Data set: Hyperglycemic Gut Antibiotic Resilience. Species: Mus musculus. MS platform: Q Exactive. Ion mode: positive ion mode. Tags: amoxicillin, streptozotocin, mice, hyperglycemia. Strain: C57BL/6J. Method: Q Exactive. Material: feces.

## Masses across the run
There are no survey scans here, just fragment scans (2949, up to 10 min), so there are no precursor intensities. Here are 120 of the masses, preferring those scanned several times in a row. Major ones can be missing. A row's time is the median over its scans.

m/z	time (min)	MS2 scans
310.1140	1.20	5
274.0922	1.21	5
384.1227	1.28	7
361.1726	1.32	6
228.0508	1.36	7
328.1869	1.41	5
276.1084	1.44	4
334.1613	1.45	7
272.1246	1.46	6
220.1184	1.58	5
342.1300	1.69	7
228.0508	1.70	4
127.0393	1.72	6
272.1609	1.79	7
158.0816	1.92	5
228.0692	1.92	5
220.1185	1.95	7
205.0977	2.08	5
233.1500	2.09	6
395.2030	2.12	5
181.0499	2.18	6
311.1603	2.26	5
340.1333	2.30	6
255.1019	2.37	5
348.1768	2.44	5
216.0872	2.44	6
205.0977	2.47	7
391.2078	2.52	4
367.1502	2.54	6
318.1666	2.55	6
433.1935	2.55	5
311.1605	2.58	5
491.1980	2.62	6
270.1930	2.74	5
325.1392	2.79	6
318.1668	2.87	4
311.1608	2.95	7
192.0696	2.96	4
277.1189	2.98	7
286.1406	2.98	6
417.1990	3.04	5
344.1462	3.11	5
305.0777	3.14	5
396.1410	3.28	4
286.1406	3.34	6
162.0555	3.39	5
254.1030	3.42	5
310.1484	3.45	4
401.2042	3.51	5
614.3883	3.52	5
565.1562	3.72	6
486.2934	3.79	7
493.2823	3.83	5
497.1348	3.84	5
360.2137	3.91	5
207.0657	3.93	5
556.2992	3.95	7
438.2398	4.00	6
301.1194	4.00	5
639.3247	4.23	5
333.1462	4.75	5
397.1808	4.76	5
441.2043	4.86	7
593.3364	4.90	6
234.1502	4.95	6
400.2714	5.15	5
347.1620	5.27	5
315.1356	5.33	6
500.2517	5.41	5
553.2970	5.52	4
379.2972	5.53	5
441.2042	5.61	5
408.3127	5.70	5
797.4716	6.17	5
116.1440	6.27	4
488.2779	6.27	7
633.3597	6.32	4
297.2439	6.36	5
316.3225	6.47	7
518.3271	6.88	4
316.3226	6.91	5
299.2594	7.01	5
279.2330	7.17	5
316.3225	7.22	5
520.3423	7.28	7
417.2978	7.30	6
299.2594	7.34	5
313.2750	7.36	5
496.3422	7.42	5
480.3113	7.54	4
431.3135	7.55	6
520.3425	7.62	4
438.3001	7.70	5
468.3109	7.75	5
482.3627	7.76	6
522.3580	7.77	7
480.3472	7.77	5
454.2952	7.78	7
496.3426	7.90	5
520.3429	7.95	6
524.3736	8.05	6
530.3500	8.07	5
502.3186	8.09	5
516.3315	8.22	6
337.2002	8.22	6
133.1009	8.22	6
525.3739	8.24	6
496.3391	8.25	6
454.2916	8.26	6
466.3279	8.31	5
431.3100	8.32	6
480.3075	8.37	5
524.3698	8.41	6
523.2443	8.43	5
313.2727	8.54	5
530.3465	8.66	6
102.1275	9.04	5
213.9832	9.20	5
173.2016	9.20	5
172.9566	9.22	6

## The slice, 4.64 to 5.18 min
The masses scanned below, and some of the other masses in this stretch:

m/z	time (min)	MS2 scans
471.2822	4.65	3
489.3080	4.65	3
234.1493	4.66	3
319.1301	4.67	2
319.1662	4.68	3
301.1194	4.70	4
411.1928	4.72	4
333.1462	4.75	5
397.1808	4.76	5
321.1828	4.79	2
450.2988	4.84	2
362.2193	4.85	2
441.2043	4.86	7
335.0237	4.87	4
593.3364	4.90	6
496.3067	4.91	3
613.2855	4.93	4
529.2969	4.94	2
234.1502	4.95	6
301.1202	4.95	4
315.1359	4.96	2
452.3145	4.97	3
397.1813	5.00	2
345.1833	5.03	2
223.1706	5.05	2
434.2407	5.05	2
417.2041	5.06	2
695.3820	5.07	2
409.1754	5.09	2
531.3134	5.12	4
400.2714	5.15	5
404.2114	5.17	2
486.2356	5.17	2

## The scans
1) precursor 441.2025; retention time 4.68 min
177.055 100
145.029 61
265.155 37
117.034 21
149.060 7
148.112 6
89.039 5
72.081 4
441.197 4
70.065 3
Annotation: Level 3: C24H28N2O6 | [M+H]+ | Diferuloyl putrescine or isomer | COc1cc(C=CC(=O)NCCCCNC(=O)C=Cc2ccc(O)c(OC)c2)ccc1O.
Peaks:
  265.155 = C14H21N2O3+
  177.055 = C10H9O3+
  149.060 = C9H9O2+
  145.029 = C9H5O2+
  117.034 = C8H5O+

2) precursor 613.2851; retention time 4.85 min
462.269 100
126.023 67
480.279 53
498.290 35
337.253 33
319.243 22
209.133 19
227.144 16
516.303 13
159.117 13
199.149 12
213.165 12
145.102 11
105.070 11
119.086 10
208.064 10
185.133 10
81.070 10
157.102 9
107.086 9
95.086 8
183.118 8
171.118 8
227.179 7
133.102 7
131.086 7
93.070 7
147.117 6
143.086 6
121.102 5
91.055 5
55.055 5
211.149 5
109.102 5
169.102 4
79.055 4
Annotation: [M+NH4]+ of C26H45NO10S2; a weak lead is 3-Sulfocholyltaurine, CC(CCC(=O)NCCS(=O)(=O)O)C1CCC2C3C(O)CC4CC(OS(=O)(=O)O)CCC4(C)C3CC(O)C12C or something close to it.
Possible structures for C26H45NO10S2 [M+NH4]+ (probability):
  3-Sulfocholyltaurine, CC(CCC(=O)NCCS(=O)(=O)O)C1CCC2C3C(O)CC4CC(OS(=O)(=O)O)CCC4(C)C3CC(O)C12C, p=0.26
  CC(CCC(=O)NCCS(=O)(=O)O)C1CCC2C3C(OS(=O)(=O)O)CC4CC(O)CCC4(C)C3CC(O)C12C, p=0.16
  other, p=0.58
Peaks:
  516.303 = C26H46NO7S+ (H3NO3S lost)
  498.290 = C23H48NO6S2+
  480.279 = C22H42NO10+
  462.269 = C22H40NO9+
  227.179 = C17H23+
  227.144 = C16H19O+
  213.165 = C16H21+
  211.149 = C16H19+
  208.064 = C7H14NO4S+
  199.149 = C15H19+
  185.133 = C14H17+
  183.118 = C14H15+
  171.118 = C13H15+
  169.102 = C13H13+
  159.117 = C12H15+
  157.102 = C12H13+
  147.117 = C11H15+
  145.102 = C11H13+
  143.086 = C11H11+
  133.102 = C10H13+
  131.086 = C10H11+
  126.023 = C2H8NO3S+
  121.102 = C9H13+
  119.086 = C9H11+
  109.102 = C8H13+
  107.086 = C8H11+
  105.070 = C8H9+
  95.086 = C7H11+
  93.070 = C7H9+
  91.055 = C7H7+
  81.070 = C6H9+
  55.055 = C4H7+

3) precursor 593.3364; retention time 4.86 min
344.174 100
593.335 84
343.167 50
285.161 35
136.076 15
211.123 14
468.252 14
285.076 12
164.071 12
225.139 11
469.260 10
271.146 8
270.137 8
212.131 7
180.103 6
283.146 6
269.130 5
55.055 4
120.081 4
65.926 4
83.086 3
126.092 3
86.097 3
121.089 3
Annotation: Ion C33H45N4O6+, likely [M+H]+ of C33H44N4O6; structure open.
Possible structures for C33H44N4O6 [M+H]+ (probability):
  CCC1=C(C)C(CC2=NC(=Cc3[nH]c(CC4NC(=O)C(C)C4CC)c(C)c3CCC(=O)O)C(CCC(=O)O)=C2C)NC1=O (in silico), p=0.17
  other, p=0.83
Peaks:
  593.335 = precursor
  469.260 = C28H37O6+
  344.174 = C19H24N2O4+•
  343.167 = C19H23N2O4+
  285.161 = C17H21N2O2+
  283.146 = C17H19N2O2+
  271.146 = C16H19N2O2+
  269.130 = C16H17N2O2+
  225.139 = C15H17N2+
  211.123 = C14H15N2+
  180.103 = C10H14NO2+
  164.071 = C9H10NO2+
  136.076 = C8H10NO+
  120.081 = C8H10N+
  55.055 = C4H7+

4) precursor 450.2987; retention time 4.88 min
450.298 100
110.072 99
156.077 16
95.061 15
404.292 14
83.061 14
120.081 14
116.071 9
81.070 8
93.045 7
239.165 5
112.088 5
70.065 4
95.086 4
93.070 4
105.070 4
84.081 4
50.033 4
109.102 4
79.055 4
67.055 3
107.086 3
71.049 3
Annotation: Ion C24H40N3O5+, likely [M+H]+ of C24H39N3O5; structure open.
Peaks:
  450.298 = precursor
  404.292 = C23H38N3O3+ (CH2O2 lost)
  239.165 = C14H23O3+
  156.077 = C6H10N3O2+
  120.081 = C8H10N+
  116.071 = C5H10NO2+
  112.088 = C5H10N3+
  110.072 = C5H8N3+
  95.086 = C7H11+
  95.061 = C5H7N2+
  93.070 = C7H9+
  93.045 = C5H5N2+
  83.061 = C4H7N2+
  81.070 = C6H9+
  70.065 = C4H8N+

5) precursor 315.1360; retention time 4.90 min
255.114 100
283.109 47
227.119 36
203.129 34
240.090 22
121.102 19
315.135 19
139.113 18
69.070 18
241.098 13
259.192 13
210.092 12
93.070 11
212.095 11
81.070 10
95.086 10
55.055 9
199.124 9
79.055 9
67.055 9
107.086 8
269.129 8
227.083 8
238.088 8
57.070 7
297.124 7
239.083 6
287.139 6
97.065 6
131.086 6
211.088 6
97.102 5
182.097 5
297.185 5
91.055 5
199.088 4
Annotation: Ion C17H19N2O4+, likely [M+H]+ of C17H18N2O4; structure open.
Peaks:
  315.135 = precursor
  297.124 = C17H17N2O3+ (H2O lost)
  287.139 = C16H19N2O3+ (CO lost)
  283.109 = C16H15N2O3+ (CH4O lost)
  269.129 = C16H17N2O2+ (CH2O2 lost)
  255.114 = C15H15N2O2+ (C2H4O2 lost)
  241.098 = C14H13N2O2+ (C3H6O2 lost)
  240.090 = C14H12N2O2+•
  239.083 = C14H11N2O2+ (C3H8O2 lost)
  238.088 = C15H12NO2+ (C2H7NO2 lost)
  227.119 = C14H15N2O+ (C3H4O3 lost)
  227.083 = C13H11N2O2+ (C4H8O2 lost)
  212.095 = C13H12N2O+•
  211.088 = C13H11N2O+
  210.092 = C14H12NO+
  199.124 = C13H15N2+
  199.088 = C12H11N2O+
  182.097 = C13H12N+
  139.113 = C9H15O+
  131.086 = C10H11+
  121.102 = C9H13+
  107.086 = C8H11+
  97.102 = C7H13+
  97.065 = C6H9O+
  95.086 = C7H11+
  93.070 = C7H9+
  91.055 = C7H7+
  81.070 = C6H9+
  79.055 = C6H7+
  69.070 = C5H9+
  67.055 = C5H7+
  57.070 = C4H9+
  55.055 = C4H7+

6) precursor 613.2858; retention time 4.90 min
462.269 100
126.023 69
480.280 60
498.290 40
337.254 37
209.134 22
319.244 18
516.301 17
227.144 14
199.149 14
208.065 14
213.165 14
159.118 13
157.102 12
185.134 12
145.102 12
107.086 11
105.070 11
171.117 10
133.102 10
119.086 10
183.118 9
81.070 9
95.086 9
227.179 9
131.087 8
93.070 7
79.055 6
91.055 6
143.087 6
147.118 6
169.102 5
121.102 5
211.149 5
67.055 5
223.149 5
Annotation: [M+NH4]+ of C26H45NO10S2; a weak lead is 3-Sulfocholyltaurine, CC(CCC(=O)NCCS(=O)(=O)O)C1CCC2C3C(O)CC4CC(OS(=O)(=O)O)CCC4(C)C3CC(O)C12C or something close to it. Class: Steroids and steroid derivatives.
Possible structures for C26H45NO10S2 [M+NH4]+ (probability):
  3-Sulfocholyltaurine, CC(CCC(=O)NCCS(=O)(=O)O)C1CCC2C3C(O)CC4CC(OS(=O)(=O)O)CCC4(C)C3CC(O)C12C, p=0.26
  CC(CCC(=O)NCCS(=O)(=O)O)C1CCC2C3C(OS(=O)(=O)O)CC4CC(O)CCC4(C)C3CC(O)C12C, p=0.16
  other, p=0.58
Peaks:
  516.301 = C26H46NO7S+ (H3NO3S lost)
  498.290 = C23H48NO6S2+
  227.179 = C17H23+
  227.144 = C16H19O+
  213.165 = C16H21+
  211.149 = C16H19+
  208.065 = C7H14NO4S+
  199.149 = C15H19+
  185.134 = C14H17+
  183.118 = C14H15+
  171.117 = C13H15+
  169.102 = C13H13+
  159.118 = C12H15+
  157.102 = C12H13+
  147.118 = C11H15+
  145.102 = C11H13+
  143.087 = C11H11+
  133.102 = C10H13+
  131.087 = C10H11+
  126.023 = C2H8NO3S+
  121.102 = C9H13+
  119.086 = C9H11+
  107.086 = C8H11+
  105.070 = C8H9+
  95.086 = C7H11+
  93.070 = C7H9+
  91.055 = C7H7+
  81.070 = C6H9+
  79.055 = C6H7+
  67.055 = C5H7+

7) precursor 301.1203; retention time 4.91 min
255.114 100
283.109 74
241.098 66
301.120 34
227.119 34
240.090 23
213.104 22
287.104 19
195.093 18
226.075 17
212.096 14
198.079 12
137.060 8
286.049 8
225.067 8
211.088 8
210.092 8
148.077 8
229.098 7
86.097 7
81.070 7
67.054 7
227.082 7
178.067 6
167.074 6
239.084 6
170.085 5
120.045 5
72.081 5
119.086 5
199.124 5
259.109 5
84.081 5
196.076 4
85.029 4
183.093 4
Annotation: Ion C16H17N2O4+, likely [M+H]+ of C16H16N2O4; structure open.
Possible structures for C16H16N2O4 [M+H]+ (probability):
  C=CC1=C(C)C(=CC2=NC(=O)C(CCC(=O)O)=C2C)NC1=O, p=0.15
  other, p=0.85
Peaks:
  301.120 = precursor
  287.104 = C15H15N2O4+ (CH2 lost)
  283.109 = C16H15N2O3+ (H2O lost)
  259.109 = C14H15N2O3+ (C2H2O lost)
  255.114 = C15H15N2O2+ (CH2O2 lost)
  241.098 = C14H13N2O2+ (C2H4O2 lost)
  240.090 = C14H12N2O2+•
  239.084 = C14H11N2O2+ (C2H6O2 lost)
  229.098 = C13H13N2O2+ (C3H4O2 lost)
  227.119 = C14H15N2O+ (C2H2O3 lost)
  227.082 = C13H11N2O2+ (C3H6O2 lost)
  226.075 = C13H10N2O2+•
  225.067 = C13H9N2O2+ (C3H8O2 lost)
  213.104 = C13H13N2O+ (C3H4O3 lost)
  212.096 = C13H12N2O+•
  211.088 = C13H11N2O+ (C3H6O3 lost)
  210.092 = C14H12NO+ (C2H5NO3 lost)
  199.124 = C13H15N2+
  198.079 = C12H10N2O+•
  196.076 = C13H10NO+
  195.093 = C13H11N2+
  183.093 = C12H11N2+
  178.067 = C13H8N+
  148.077 = C9H10NO+
  137.060 = C8H9O2+
  120.045 = C7H6NO+
  119.086 = C9H11+
  85.029 = C4H5O2+
  84.081 = C5H10N+
  81.070 = C6H9+
  72.081 = C4H10N+
  67.054 = C5H7+

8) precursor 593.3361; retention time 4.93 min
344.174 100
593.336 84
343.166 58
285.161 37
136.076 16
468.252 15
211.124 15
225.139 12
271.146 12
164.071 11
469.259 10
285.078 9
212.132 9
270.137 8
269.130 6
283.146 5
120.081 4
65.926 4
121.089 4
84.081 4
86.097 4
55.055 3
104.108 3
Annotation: Ion C33H45N4O6+, likely [M+H]+ of C33H44N4O6; structure open.
Possible structures for C33H44N4O6 [M+H]+ (probability):
  CCC1=C(C)C(CC2=NC(=Cc3[nH]c(CC4NC(=O)C(C)C4CC)c(C)c3CCC(=O)O)C(CCC(=O)O)=C2C)NC1=O (in silico), p=0.17
  other, p=0.83
Peaks:
  593.336 = precursor
  469.259 = C28H37O6+
  344.174 = C19H24N2O4+•
  343.166 = C19H23N2O4+
  285.161 = C17H21N2O2+
  283.146 = C17H19N2O2+
  271.146 = C16H19N2O2+
  269.130 = C16H17N2O2+
  225.139 = C15H17N2+
  211.124 = C14H15N2+
  164.071 = C9H10NO2+
  136.076 = C8H10NO+

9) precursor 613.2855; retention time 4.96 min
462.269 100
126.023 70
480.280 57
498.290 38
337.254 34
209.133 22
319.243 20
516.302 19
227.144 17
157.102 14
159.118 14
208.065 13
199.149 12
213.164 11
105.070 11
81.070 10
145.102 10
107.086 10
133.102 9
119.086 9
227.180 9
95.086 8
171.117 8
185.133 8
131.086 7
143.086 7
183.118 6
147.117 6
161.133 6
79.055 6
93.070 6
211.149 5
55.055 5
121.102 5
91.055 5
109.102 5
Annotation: [M+NH4]+ of C26H45NO10S2; a weak lead is 3-Sulfocholyltaurine, CC(CCC(=O)NCCS(=O)(=O)O)C1CCC2C3C(O)CC4CC(OS(=O)(=O)O)CCC4(C)C3CC(O)C12C or something close to it. Class: Steroids and steroid derivatives.
Possible structures for C26H45NO10S2 [M+NH4]+ (probability):
  3-Sulfocholyltaurine, CC(CCC(=O)NCCS(=O)(=O)O)C1CCC2C3C(O)CC4CC(OS(=O)(=O)O)CCC4(C)C3CC(O)C12C, p=0.26
  CC(CCC(=O)NCCS(=O)(=O)O)C1CCC2C3C(OS(=O)(=O)O)CC4CC(O)CCC4(C)C3CC(O)C12C, p=0.16
  other, p=0.58
Peaks:
  516.302 = C26H46NO7S+ (H3NO3S lost)
  498.290 = C23H48NO6S2+
  462.269 = C22H40NO9+
  227.180 = C17H23+
  227.144 = C16H19O+
  213.164 = C16H21+
  211.149 = C16H19+
  208.065 = C7H14NO4S+
  199.149 = C15H19+
  185.133 = C14H17+
  183.118 = C14H15+
  171.117 = C13H15+
  161.133 = C12H17+
  159.118 = C12H15+
  157.102 = C12H13+
  147.117 = C11H15+
  145.102 = C11H13+
  143.086 = C11H11+
  133.102 = C10H13+
  131.086 = C10H11+
  126.023 = C2H8NO3S+
  121.102 = C9H13+
  119.086 = C9H11+
  109.102 = C8H13+
  107.086 = C8H11+
  105.070 = C8H9+
  95.086 = C7H11+
  93.070 = C7H9+
  91.055 = C7H7+
  81.070 = C6H9+
  79.055 = C6H7+
  55.055 = C4H7+

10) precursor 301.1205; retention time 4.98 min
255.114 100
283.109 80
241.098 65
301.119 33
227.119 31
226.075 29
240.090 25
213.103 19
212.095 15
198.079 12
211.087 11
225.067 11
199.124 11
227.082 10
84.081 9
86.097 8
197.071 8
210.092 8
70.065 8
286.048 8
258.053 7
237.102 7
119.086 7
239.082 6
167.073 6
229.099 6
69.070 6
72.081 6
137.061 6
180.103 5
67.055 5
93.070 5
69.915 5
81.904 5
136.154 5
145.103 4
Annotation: Ion C16H17N2O4+, likely [M+H]+ of C16H16N2O4; structure open.
Possible structures for C16H16N2O4 [M+H]+ (probability):
  C=CC1=C(C)C(=CC2=NC(=O)C(CCC(=O)O)=C2C)NC1=O, p=0.15
  other, p=0.85
Peaks:
  301.119 = precursor
  283.109 = C16H15N2O3+ (H2O lost)
  255.114 = C15H15N2O2+ (CH2O2 lost)
  241.098 = C14H13N2O2+ (C2H4O2 lost)
  240.090 = C14H12N2O2+•
  239.082 = C14H11N2O2+ (C2H6O2 lost)
  237.102 = C15H13N2O+ (CH2O2 + H2O lost)
  229.099 = C13H13N2O2+ (C3H4O2 lost)
  227.119 = C14H15N2O+ (C2H2O3 lost)
  227.082 = C13H11N2O2+ (C3H6O2 lost)
  226.075 = C13H10N2O2+•
  225.067 = C13H9N2O2+ (C3H8O2 lost)
  213.103 = C13H13N2O+ (C3H4O3 lost)
  212.095 = C13H12N2O+•
  211.087 = C13H11N2O+ (C3H6O3 lost)
  210.092 = C14H12NO+ (C2H5NO3 lost)
  199.124 = C13H15N2+
  198.079 = C12H10N2O+•
  197.071 = C12H9N2O+
  180.103 = C10H14NO2+
  137.061 = C8H9O2+
  119.086 = C9H11+
  93.070 = C7H9+
  84.081 = C5H10N+
  72.081 = C4H10N+
  70.065 = C4H8N+
  69.070 = C5H9+
  67.055 = C5H7+

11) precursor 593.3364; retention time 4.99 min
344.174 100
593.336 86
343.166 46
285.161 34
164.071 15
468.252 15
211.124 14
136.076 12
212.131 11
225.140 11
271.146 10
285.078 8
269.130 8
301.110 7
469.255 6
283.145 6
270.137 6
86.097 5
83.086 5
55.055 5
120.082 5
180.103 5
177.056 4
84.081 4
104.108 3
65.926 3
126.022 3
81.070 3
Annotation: Ion C33H45N4O6+, likely [M+H]+ of C33H44N4O6; structure open.
Possible structures for C33H44N4O6 [M+H]+ (probability):
  CCC1=C(C)C(CC2=NC(=Cc3[nH]c(CC4NC(=O)C(C)C4CC)c(C)c3CCC(=O)O)C(CCC(=O)O)=C2C)NC1=O (in silico), p=0.17
  other, p=0.83
Peaks:
  593.336 = precursor
  344.174 = C19H24N2O4+•
  343.166 = C19H23N2O4+
  285.161 = C17H21N2O2+
  283.145 = C17H19N2O2+
  271.146 = C16H19N2O2+
  269.130 = C16H17N2O2+
  225.140 = C15H17N2+
  212.131 = C14H16N2+•
  211.124 = C14H15N2+
  180.103 = C10H14NO2+
  177.056 = C10H9O3+
  164.071 = C9H10NO2+
  136.076 = C8H10NO+
  120.082 = C8H10N+
  86.097 = C5H12N+
  83.086 = C6H11+
  55.055 = C4H7+

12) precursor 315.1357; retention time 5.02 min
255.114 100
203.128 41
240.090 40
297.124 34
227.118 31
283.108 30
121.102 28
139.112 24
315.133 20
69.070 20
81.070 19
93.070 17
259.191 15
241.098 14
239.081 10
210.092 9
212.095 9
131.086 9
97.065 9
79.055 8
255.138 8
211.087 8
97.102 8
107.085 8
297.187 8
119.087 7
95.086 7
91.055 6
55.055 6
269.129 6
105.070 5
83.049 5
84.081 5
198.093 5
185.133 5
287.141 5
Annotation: Ion C17H19N2O4+, likely [M+H]+ of C17H18N2O4; structure open.
Possible structures for C17H18N2O4 [M+H]+ (probability):
  DMCM, CCc1c(C(=O)OC)ncc2[nH]c3cc(OC)c(OC)cc3c12, p=0.26
  other, p=0.74
Peaks:
  315.133 = precursor
  297.124 = C17H17N2O3+ (H2O lost)
  287.141 = C16H19N2O3+ (CO lost)
  283.108 = C16H15N2O3+ (CH4O lost)
  269.129 = C16H17N2O2+ (CH2O2 lost)
  255.114 = C15H15N2O2+ (C2H4O2 lost)
  241.098 = C14H13N2O2+ (C3H6O2 lost)
  240.090 = C14H12N2O2+•
  239.081 = C14H11N2O2+ (C3H8O2 lost)
  227.118 = C14H15N2O+ (C3H4O3 lost)
  211.087 = C13H11N2O+
  210.092 = C14H12NO+
  198.093 = C13H12NO+
  185.133 = C14H17+
  139.112 = C9H15O+
  131.086 = C10H11+
  121.102 = C9H13+
  119.087 = C9H11+
  107.085 = C8H11+
  105.070 = C8H9+
  97.102 = C7H13+
  97.065 = C6H9O+
  95.086 = C7H11+
  93.070 = C7H9+
  91.055 = C7H7+
  84.081 = C5H10N+
  83.049 = C5H7O+
  81.070 = C6H9+
  79.055 = C6H7+
  69.070 = C5H9+
  55.055 = C4H7+

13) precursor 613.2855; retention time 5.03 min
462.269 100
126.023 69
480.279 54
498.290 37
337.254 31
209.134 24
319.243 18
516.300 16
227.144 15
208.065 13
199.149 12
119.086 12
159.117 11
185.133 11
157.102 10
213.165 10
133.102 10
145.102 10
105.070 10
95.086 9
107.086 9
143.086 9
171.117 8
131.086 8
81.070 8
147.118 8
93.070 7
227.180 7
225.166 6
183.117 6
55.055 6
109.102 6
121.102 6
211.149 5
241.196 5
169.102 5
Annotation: [M+NH4]+ of C26H45NO10S2; a weak lead is 3-Sulfocholyltaurine, CC(CCC(=O)NCCS(=O)(=O)O)C1CCC2C3C(O)CC4CC(OS(=O)(=O)O)CCC4(C)C3CC(O)C12C or something close to it.
Possible structures for C26H45NO10S2 [M+NH4]+ (probability):
  3-Sulfocholyltaurine, CC(CCC(=O)NCCS(=O)(=O)O)C1CCC2C3C(O)CC4CC(OS(=O)(=O)O)CCC4(C)C3CC(O)C12C, p=0.26
  CC(CCC(=O)NCCS(=O)(=O)O)C1CCC2C3C(OS(=O)(=O)O)CC4CC(O)CCC4(C)C3CC(O)C12C, p=0.16
  other, p=0.58
Peaks:
  516.300 = C26H46NO7S+ (H3NO3S lost)
  498.290 = C23H48NO6S2+
  480.279 = C22H42NO10+
  462.269 = C22H40NO9+
  241.196 = C18H25+
  227.180 = C17H23+
  227.144 = C16H19O+
  225.166 = C17H21+
  213.165 = C16H21+
  211.149 = C16H19+
  208.065 = C7H14NO4S+
  199.149 = C15H19+
  185.133 = C14H17+
  183.117 = C14H15+
  171.117 = C13H15+
  169.102 = C13H13+
  159.117 = C12H15+
  157.102 = C12H13+
  147.118 = C11H15+
  145.102 = C11H13+
  143.086 = C11H11+
  133.102 = C10H13+
  131.086 = C10H11+
  126.023 = C2H8NO3S+
  121.102 = C9H13+
  119.086 = C9H11+
  109.102 = C8H13+
  107.086 = C8H11+
  105.070 = C8H9+
  95.086 = C7H11+
  93.070 = C7H9+
  81.070 = C6H9+
  55.055 = C4H7+

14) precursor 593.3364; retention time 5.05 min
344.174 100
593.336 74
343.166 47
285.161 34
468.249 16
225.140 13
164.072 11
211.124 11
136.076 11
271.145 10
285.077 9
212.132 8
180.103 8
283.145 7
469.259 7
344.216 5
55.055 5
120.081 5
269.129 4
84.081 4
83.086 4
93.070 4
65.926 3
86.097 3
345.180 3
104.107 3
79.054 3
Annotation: Ion C33H45N4O6+, likely [M+H]+ of C33H44N4O6; structure open. Class: Tetrapyrroles and derivatives.
Possible structures for C33H44N4O6 [M+H]+ (probability):
  CCC1=C(C)C(CC2=NC(=Cc3[nH]c(CC4NC(=O)C(C)C4CC)c(C)c3CCC(=O)O)C(CCC(=O)O)=C2C)NC1=O (in silico), p=0.17
  other, p=0.83
Peaks:
  593.336 = precursor
  469.259 = C28H37O6+
  468.249 = C26H34N3O5+
  344.174 = C19H24N2O4+•
  343.166 = C19H23N2O4+
  285.161 = C17H21N2O2+
  283.145 = C17H19N2O2+
  271.145 = C16H19N2O2+
  269.129 = C16H17N2O2+
  225.140 = C15H17N2+
  211.124 = C14H15N2+
  180.103 = C10H14NO2+
  164.072 = C9H10NO2+
  136.076 = C8H10NO+
  120.081 = C8H10N+
  84.081 = C5H10N+
  55.055 = C4H7+

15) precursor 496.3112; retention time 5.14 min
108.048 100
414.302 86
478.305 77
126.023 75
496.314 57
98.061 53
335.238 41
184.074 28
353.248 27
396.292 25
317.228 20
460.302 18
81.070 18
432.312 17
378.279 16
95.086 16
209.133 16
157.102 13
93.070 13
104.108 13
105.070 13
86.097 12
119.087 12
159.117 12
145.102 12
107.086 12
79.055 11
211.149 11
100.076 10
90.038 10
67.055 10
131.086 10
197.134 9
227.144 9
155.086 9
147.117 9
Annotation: Tentatively CC(CCC(=O)NCCS(C)=O)C1CCC2C3C(=O)CC4CC(O)CCC4(C)C3CC(O)C12C (C27H45NO5S, [M+H]+). This scan alone may not settle the call.
Possible structures for C27H45NO5S [M+H]+ (probability):
  CC(CCC(=O)NCCS(C)=O)C1CCC2C3C(=O)CC4CC(O)CCC4(C)C3CC(O)C12C, p=0.59
  other, p=0.41
Peaks:
  496.314 = precursor
  432.312 = C26H42NO4+ (CH4OS lost)
  414.302 = C26H40NO3+
  378.279 = C26H36NO+
  353.248 = C24H33O2+
  335.238 = C24H31O+
  317.228 = C24H29+
  227.144 = C16H19O+
  211.149 = C16H19+
  209.133 = C16H17+
  197.134 = C15H17+
  159.117 = C12H15+
  157.102 = C12H13+
  155.086 = C12H11+
  147.117 = C11H15+
  145.102 = C11H13+
  131.086 = C10H11+
  126.023 = C2H8NO3S+
  119.087 = C9H11+
  108.048 = C3H10NOS+
  107.086 = C8H11+
  105.070 = C8H9+
  104.108 = C5H14NO+
  100.076 = C5H10NO+
  98.061 = C5H8NO+
  95.086 = C7H11+
  93.070 = C7H9+
  90.038 = C3H8NS+
  86.097 = C5H12N+
  81.070 = C6H9+
  79.055 = C6H7+
  67.055 = C5H7+

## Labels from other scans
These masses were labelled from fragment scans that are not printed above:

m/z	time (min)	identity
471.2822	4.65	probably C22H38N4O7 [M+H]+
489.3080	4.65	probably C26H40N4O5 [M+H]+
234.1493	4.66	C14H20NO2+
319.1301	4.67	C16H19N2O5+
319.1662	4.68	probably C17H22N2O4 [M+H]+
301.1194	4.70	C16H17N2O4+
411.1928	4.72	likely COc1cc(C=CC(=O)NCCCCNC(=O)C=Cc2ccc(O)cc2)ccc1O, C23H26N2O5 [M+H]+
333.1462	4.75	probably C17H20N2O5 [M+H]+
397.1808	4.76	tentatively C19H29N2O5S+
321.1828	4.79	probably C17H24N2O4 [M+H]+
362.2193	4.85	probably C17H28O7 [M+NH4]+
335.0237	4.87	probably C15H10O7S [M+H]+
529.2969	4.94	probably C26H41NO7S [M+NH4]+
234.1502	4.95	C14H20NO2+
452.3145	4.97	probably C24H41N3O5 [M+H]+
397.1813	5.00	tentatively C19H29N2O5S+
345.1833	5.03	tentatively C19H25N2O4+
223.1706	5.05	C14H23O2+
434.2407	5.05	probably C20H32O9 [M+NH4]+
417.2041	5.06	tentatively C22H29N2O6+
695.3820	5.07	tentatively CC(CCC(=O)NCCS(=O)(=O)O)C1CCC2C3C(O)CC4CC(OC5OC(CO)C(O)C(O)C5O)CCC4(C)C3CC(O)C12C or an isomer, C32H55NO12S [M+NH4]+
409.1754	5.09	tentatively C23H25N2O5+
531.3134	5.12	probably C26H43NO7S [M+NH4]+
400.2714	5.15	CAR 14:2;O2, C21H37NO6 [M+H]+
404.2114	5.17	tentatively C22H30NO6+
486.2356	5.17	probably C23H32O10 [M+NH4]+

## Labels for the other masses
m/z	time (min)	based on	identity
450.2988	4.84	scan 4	probably C24H39N3O5 [M+H]+
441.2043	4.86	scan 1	tentatively Diferuloyl putrescine or an isomer, C24H28N2O6 [M+H]+
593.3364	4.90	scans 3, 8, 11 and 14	probably C33H44N4O6 [M+H]+
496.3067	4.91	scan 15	tentatively CC(CCC(=O)NCCS(C)=O)C1CCC2C3C(=O)CC4CC(O)CCC4(C)C3CC(O)C12C, C27H45NO5S [M+H]+
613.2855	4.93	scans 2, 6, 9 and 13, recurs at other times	tentatively 3-Sulfocholyltaurine or an isomer, C26H45NO10S2 [M+NH4]+ (perhaps background, or a peak's tail)
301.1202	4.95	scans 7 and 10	probably C16H16N2O4 [M+H]+
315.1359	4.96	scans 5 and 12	probably C17H18N2O4 [M+H]+